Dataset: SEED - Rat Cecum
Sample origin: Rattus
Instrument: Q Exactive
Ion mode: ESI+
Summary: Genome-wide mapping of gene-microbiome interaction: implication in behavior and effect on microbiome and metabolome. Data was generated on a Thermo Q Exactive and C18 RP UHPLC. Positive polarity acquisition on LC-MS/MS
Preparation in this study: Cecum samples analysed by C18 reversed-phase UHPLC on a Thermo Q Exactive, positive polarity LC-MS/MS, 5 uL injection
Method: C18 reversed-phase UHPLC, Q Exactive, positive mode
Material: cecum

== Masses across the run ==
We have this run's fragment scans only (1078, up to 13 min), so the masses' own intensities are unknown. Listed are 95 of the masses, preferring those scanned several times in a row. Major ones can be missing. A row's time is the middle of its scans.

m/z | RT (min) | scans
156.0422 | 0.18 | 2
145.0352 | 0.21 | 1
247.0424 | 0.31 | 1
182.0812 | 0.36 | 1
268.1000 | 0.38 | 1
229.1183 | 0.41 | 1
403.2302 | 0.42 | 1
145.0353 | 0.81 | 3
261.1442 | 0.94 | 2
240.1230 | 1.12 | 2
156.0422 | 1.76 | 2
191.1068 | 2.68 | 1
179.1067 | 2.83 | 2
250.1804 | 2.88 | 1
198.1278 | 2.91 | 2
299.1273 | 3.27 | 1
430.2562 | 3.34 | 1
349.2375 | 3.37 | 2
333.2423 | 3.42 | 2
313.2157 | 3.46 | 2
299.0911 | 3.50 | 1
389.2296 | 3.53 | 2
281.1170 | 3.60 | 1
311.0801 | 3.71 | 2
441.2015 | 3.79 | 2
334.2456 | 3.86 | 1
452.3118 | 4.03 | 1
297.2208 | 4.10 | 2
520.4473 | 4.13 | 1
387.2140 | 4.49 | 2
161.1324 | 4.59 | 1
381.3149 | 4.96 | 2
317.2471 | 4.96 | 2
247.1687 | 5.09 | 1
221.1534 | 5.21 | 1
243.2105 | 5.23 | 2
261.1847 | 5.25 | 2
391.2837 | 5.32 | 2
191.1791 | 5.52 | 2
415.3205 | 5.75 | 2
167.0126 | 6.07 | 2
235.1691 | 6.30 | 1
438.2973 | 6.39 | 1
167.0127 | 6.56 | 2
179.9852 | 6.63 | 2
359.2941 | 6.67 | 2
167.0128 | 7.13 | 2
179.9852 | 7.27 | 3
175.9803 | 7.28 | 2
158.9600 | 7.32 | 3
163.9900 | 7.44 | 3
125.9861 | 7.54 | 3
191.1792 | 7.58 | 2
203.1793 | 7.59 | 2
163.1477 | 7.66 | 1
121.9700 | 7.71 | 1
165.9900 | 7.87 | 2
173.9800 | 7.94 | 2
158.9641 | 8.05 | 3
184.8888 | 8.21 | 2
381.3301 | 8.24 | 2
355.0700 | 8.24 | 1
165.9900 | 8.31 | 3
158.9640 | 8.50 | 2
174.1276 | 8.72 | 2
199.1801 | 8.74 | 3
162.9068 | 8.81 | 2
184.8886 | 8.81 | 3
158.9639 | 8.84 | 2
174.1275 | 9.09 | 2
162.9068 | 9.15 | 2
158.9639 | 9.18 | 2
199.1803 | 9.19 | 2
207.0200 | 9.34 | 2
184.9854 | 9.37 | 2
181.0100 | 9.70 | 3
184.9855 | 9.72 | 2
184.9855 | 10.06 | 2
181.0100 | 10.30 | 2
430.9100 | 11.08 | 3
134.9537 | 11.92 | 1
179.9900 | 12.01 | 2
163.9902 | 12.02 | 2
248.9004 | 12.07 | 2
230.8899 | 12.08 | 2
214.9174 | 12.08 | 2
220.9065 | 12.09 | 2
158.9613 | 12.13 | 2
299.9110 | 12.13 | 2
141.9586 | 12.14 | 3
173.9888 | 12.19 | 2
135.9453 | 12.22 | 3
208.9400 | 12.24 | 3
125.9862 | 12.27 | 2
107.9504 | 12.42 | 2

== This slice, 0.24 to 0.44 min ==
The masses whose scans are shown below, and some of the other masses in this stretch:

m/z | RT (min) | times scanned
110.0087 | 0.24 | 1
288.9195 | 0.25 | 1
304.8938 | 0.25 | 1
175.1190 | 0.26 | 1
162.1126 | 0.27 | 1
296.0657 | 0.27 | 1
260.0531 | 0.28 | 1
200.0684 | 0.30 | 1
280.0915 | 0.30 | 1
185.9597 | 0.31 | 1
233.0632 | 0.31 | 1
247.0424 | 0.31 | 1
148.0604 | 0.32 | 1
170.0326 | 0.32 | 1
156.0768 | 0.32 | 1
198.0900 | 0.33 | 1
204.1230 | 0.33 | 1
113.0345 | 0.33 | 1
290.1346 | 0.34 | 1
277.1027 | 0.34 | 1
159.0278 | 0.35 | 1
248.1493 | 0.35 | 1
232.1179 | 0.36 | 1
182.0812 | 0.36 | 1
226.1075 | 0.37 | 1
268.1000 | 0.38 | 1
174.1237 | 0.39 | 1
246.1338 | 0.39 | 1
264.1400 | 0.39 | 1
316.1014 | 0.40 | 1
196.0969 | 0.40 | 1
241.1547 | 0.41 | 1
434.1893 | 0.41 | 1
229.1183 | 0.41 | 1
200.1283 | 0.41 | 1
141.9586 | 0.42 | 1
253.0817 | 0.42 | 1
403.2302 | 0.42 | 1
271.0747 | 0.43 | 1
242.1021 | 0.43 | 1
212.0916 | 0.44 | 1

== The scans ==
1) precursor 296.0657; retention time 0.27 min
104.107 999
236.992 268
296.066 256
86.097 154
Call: Likely Glycero-3-phosphocholine, C[N+](C)(C)CCOP(=O)([O-])OCC(O)CO (C8H20NO6P, [M+K]+).
Chance of each structure for C8H20NO6P [M+K]+:
0.87 Glycero-3-phosphocholine, C[N+](C)(C)CCOP(=O)([O-])OCC(O)CO
0.13 not listed
Peak assignments:
296.066: C8H20KNO6P+ (precursor)
236.992: C5H11KO6P+ (C3H9N lost)
104.107: C5H14NO+ choline
86.097: C5H12N+

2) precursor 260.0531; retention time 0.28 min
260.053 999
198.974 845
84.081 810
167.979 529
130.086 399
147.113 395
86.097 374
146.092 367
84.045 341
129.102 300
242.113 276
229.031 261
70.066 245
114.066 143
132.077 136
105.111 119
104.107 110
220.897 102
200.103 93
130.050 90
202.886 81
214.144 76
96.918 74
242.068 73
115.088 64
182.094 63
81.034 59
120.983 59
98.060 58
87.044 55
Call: Ion formula probably C6H15NO8P+. The call may need more than this one scan.

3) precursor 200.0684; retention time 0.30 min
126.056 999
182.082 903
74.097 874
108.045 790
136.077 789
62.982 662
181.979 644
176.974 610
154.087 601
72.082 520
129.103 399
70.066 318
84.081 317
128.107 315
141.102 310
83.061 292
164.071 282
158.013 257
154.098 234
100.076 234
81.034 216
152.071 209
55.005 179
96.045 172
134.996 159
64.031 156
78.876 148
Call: Ion formula probably C7H15KNO3+. Another ion of the same compound would help confirm this.

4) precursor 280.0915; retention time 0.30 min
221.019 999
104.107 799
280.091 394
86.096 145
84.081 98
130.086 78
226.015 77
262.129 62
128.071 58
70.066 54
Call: Comes out with scan 1, and the two masses fit one molecule, C8H20NO6P, as [M+K]+ there and [M+Na]+ here. Best structure, with high confidence: Glycero-3-phosphocholine, C[N+](C)(C)CCOP(=O)([O-])OCC(O)CO (C8H20NO6P, [M+Na]+).
Chance of each structure for C8H20NO6P [M+Na]+:
0.95 Glycero-3-phosphocholine, C[N+](C)(C)CCOP(=O)([O-])OCC(O)CO
0.05 not listed
Peak assignments:
280.091: C8H20NNaO6P+ (precursor)
221.019: C5H11NaO6P+ (C3H9N lost)
130.086: C6H12NO2+
128.071: C6H10NO2+
104.107: C5H14NO+ choline
86.096: C5H12N+
84.081: C5H10N+
70.066: C4H8N+

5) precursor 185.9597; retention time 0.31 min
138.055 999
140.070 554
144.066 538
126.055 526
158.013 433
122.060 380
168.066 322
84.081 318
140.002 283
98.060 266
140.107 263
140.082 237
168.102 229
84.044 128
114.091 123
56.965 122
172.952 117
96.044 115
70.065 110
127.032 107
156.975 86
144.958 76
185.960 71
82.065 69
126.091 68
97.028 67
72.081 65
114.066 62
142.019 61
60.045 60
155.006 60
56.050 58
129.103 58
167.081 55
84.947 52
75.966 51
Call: No formula scored well. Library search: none.

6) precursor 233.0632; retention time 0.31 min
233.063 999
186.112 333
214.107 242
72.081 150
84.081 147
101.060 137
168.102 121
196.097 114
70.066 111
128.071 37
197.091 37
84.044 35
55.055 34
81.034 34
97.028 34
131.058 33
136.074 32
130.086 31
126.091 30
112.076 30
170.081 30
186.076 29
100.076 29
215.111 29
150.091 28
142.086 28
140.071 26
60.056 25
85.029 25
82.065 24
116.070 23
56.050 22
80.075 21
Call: Fragments with one fitting formula: 140.071 C7H10NO2+, 128.071 C6H10NO2+, 112.076 C6H10NO+, 101.060 C5H9O2+, 97.028 C5H5O2+, 84.044 C4H6NO+, 82.065 C5H8N+, 81.034 C5H5O+, 70.066 C4H8N+, 55.055 C4H7+. Often a marker: 70.066 (proline immonium); isomers are possible. No formula scored well. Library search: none.

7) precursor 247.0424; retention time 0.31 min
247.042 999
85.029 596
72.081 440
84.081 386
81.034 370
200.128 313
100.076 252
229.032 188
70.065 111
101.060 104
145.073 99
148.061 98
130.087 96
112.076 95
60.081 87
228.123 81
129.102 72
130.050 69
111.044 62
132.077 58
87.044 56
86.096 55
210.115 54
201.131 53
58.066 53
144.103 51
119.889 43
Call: Mass differences fit H2O to 229.032. Fragments with one fitting formula: 87.044 C4H7O2+, 85.029 C4H5O2+, 81.034 C5H5O+. Often a marker: 85.029 (the acylcarnitine marker); isomers are possible. No formula scored well. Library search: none.

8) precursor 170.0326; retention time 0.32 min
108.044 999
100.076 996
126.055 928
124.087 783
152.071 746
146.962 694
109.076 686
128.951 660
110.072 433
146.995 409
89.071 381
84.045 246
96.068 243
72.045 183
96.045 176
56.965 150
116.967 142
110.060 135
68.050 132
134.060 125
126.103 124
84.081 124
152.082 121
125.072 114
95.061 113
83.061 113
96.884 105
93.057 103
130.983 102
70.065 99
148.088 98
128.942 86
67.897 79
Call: Likely inorganic or metal-containing ion. This scan alone may not settle the call.

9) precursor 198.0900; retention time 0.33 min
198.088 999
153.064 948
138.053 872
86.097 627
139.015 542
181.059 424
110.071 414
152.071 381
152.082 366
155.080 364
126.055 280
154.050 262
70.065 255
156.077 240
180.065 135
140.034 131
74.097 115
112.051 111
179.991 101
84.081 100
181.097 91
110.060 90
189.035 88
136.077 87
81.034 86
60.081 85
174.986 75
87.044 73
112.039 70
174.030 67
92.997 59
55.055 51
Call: Ion C8H12N3O3+, likely [M+H]+ of C8H11N3O3; structure open.

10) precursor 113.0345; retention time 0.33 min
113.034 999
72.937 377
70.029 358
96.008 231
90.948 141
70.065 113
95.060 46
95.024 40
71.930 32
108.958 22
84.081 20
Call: Likely Uracil, O=c1cc[nH]c(=O)[nH]1 (C4H4N2O2, [M+H]+).

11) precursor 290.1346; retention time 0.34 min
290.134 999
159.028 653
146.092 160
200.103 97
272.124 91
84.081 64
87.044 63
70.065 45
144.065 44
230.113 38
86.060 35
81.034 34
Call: Ion formula probably C11H20N3O6+. This scan alone may not settle the call.
Peak assignments:
290.134: C11H20N3O6+ (precursor)
272.124: C11H18N3O5+ (H2O lost)
230.113: C9H16N3O4+ (C2H4O2 lost)
200.103: C8H14N3O3+ (C3H6O3 lost)
146.092: C5H12N3O2+
144.065: C6H10NO3+
87.044: C4H7O2+
86.060: C4H8NO+
84.081: C5H10N+
81.034: C5H5O+
70.065: C4H8N+

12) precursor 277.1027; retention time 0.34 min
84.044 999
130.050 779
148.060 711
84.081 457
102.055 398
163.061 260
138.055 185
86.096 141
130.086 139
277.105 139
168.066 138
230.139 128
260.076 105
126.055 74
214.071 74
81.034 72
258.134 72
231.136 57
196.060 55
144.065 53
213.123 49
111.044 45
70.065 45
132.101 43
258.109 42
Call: Tentatively .gamma.-Glutamyl-L-glutamic Acid, NC(CCC(=O)NC(CCC(=O)O)C(=O)O)C(=O)O (C10H16N2O7, [M+H]+).
Chance of each structure for C10H16N2O7 [M+H]+:
0.53 .gamma.-Glutamyl-L-glutamic Acid, NC(CCC(=O)NC(CCC(=O)O)C(=O)O)C(=O)O
0.09 Glu-glu, NC(CCC(=O)O)C(=O)NC(CCC(=O)O)C(=O)O
0.38 not listed
Peak assignments:
277.105: C10H17N2O7+ (precursor)
260.076: C10H14NO7+ (NH3 lost)
214.071: C9H12NO5+ (CH5NO2 lost)
196.060: C9H10NO4+
168.066: C8H10NO3+
148.060: C5H10NO4+
144.065: C6H10NO3+
138.055: C7H8NO2+
132.101: C6H14NO2+
130.086: C6H12NO2+
130.050: C5H8NO3+
126.055: C6H8NO2+
111.044: C6H7O2+
102.055: C4H8NO2+
86.096: C5H12N+
84.081: C5H10N+
84.044: C4H6NO+
81.034: C5H5O+
70.065: C4H8N+

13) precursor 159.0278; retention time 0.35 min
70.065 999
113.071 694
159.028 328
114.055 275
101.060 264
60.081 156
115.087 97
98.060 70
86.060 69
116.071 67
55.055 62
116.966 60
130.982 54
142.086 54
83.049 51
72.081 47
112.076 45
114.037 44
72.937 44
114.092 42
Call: The ion is C5H4N4NaO+. May be an in-source fragment. Some main peaks are unassigned, so the spectrum may be mixed.

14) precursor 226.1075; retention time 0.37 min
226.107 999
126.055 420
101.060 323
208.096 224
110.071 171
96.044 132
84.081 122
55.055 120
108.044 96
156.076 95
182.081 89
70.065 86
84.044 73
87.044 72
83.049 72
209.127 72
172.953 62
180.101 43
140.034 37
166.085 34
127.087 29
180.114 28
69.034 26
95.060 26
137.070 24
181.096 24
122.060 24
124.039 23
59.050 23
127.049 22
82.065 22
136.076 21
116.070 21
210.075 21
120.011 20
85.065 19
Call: Ion C11H16NO4+, likely [M+H]+ of C11H15NO4; structure open.
Peak assignments:
226.107: C11H16NO4+ (precursor)
210.075: C10H12NO4+ (CH4 lost)
182.081: C9H12NO3+ (C2H4O lost)
166.085: C9H12NO2+ (C2H4O2 lost)
140.034: C6H6NO3+ (C5H10O lost)
136.076: C8H10NO+ (C3H6O3 lost)
126.055: C6H8NO2+
124.039: C6H6NO2+
122.060: C7H8NO+
116.070: C5H10NO2+
108.044: C6H6NO+
101.060: C5H9O2+
96.044: C5H6NO+
87.044: C4H7O2+
85.065: C5H9O+
84.081: C5H10N+
84.044: C4H6NO+
83.049: C5H7O+
82.065: C5H8N+
70.065: C4H8N+
69.034: C4H5O+
59.050: C3H7O+
55.055: C4H7+

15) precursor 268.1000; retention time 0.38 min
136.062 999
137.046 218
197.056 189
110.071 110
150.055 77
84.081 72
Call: Fragments with one fitting formula: 110.071 C5H8N3+, 84.081 C5H10N+. No formula scored well. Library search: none.

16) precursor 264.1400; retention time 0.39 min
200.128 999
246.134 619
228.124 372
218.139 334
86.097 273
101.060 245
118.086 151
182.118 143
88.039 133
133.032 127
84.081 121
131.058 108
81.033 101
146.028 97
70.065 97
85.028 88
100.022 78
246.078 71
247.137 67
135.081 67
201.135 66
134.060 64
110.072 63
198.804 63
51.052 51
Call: Fragments with one fitting formula: 135.081 C9H11O+, 86.097 C5H12N+, 84.081 C5H10N+, 81.033 C5H5O+, 70.065 C4H8N+. Often a marker: 86.097 (leucine or isoleucine immonium); isomers are possible. No formula scored well. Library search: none.

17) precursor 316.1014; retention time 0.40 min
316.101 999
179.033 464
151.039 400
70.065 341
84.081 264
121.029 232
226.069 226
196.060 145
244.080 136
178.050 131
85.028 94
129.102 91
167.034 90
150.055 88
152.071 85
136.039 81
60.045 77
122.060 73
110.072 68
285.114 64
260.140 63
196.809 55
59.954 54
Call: Ion formula probably C13H18NO8+.
Chance of each structure for C13H19NO9 [M+H-H2O]+:
0.12 5-N-Acetyl-9-O-acetyl-2-deoxy-2,3-didehydro-neuraminic acid, CC(=O)NC1C(O)C=C(C(=O)O)OC1C(O)C(O)COC(C)=O
0.88 not listed
Peak assignments:
316.101: C13H18NO8+ (precursor)
196.060: C9H10NO4+
179.033: C9H7O4+
178.050: C9H8NO3+
167.034: C8H7O4+
152.071: C8H10NO2+
151.039: C8H7O3+
150.055: C8H8NO2+
136.039: C7H6NO2+
122.060: C7H8NO+
121.029: C7H5O2+
85.028: C4H5O2+
84.081: C5H10N+
70.065: C4H8N+
60.045: C2H6NO+

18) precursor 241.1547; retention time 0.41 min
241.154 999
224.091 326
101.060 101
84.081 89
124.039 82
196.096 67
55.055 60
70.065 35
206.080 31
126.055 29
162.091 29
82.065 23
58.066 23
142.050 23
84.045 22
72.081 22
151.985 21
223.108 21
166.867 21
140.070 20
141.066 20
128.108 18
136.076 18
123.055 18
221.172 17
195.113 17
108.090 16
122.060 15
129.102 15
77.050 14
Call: Ion formula probably C12H21N2O3+. This scan alone may not settle the call.
Peak assignments:
241.154: C12H21N2O3+ (precursor)
196.096: C10H14NO3+ (C2H7N lost)
195.113: C10H15N2O2+ (C2H6O lost)
162.091: C10H12NO+
142.050: C6H8NO3+ (C6H13N lost)
141.066: C6H9N2O2+
140.070: C7H10NO2+
136.076: C8H10NO+
129.102: C6H13N2O+
128.108: C7H14NO+
126.055: C6H8NO2+
124.039: C6H6NO2+
123.055: C6H7N2O+
122.060: C7H8NO+
101.060: C5H9O2+
84.081: C5H10N+
84.045: C4H6NO+
82.065: C5H8N+
72.081: C4H10N+
70.065: C4H8N+
58.066: C3H8N+
55.055: C4H7+

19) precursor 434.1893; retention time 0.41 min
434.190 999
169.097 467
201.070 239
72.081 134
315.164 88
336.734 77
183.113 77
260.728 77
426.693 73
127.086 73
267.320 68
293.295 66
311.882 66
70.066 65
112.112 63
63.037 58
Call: Ion formula probably C17H32N5O4S2+.
Peak assignments:
434.190: C17H32N5O4S2+ (precursor)
183.113: C9H15N2O2+
169.097: C8H13N2O2+
127.086: C6H11N2O+
112.112: C7H14N+
72.081: C4H10N+
70.066: C4H8N+

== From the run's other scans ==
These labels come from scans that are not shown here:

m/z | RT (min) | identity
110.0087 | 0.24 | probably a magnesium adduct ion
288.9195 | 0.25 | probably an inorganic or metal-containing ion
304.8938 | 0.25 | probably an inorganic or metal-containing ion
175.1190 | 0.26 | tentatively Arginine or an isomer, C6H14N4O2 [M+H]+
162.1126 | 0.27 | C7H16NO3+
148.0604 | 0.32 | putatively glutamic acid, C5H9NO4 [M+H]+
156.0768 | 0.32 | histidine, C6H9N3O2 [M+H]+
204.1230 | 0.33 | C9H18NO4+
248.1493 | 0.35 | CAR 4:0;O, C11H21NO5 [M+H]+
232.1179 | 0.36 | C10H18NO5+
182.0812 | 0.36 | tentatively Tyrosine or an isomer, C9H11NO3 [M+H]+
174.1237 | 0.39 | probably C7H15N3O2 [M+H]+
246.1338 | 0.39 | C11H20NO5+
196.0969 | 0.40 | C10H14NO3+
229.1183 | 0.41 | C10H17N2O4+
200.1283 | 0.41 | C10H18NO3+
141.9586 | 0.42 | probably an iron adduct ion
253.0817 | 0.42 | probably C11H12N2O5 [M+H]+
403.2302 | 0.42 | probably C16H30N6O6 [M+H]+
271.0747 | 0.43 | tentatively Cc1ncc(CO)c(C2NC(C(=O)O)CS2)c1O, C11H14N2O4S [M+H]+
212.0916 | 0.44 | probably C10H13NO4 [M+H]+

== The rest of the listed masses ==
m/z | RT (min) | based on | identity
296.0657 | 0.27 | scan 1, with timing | probably [M+K]+ of the molecule that gives 280.0915 (Glycero-3-phosphocholine)
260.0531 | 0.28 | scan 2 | tentatively C6H15NO8P+
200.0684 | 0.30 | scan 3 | tentatively C7H15KNO3+
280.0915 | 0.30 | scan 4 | Glycero-3-phosphocholine, C8H20NO6P [M+Na]+
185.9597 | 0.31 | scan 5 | unassigned
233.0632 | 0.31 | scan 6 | unassigned
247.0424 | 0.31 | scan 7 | unassigned
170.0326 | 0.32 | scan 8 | probably an inorganic or metal-containing ion
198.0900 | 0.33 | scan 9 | probably C8H11N3O3 [M+H]+
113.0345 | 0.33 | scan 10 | likely Uracil, C4H4N2O2 [M+H]+
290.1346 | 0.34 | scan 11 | tentatively C11H20N3O6+
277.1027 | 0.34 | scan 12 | tentatively .gamma.-Glutamyl-L-glutamic Acid, C10H16N2O7 [M+H]+
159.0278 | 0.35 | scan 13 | probably C5H4N4NaO+ (the spectrum may be mixed)
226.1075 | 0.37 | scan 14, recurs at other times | probably C11H15NO4 [M+H]+ (perhaps background, or a peak's tail)
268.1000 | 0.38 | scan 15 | unassigned
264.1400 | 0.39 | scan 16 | unassigned
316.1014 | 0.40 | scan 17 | tentatively C13H18NO8+
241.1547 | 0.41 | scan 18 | tentatively C12H21N2O3+
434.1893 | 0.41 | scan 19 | tentatively C17H32N5O4S2+
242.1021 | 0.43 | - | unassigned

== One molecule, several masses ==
- At 0.30 min, 2 masses probably come from one molecule, Glycero-3-phosphocholine (C8H20NO6P): 280.0915 [M+Na]+ and 296.0657 [M+K]+.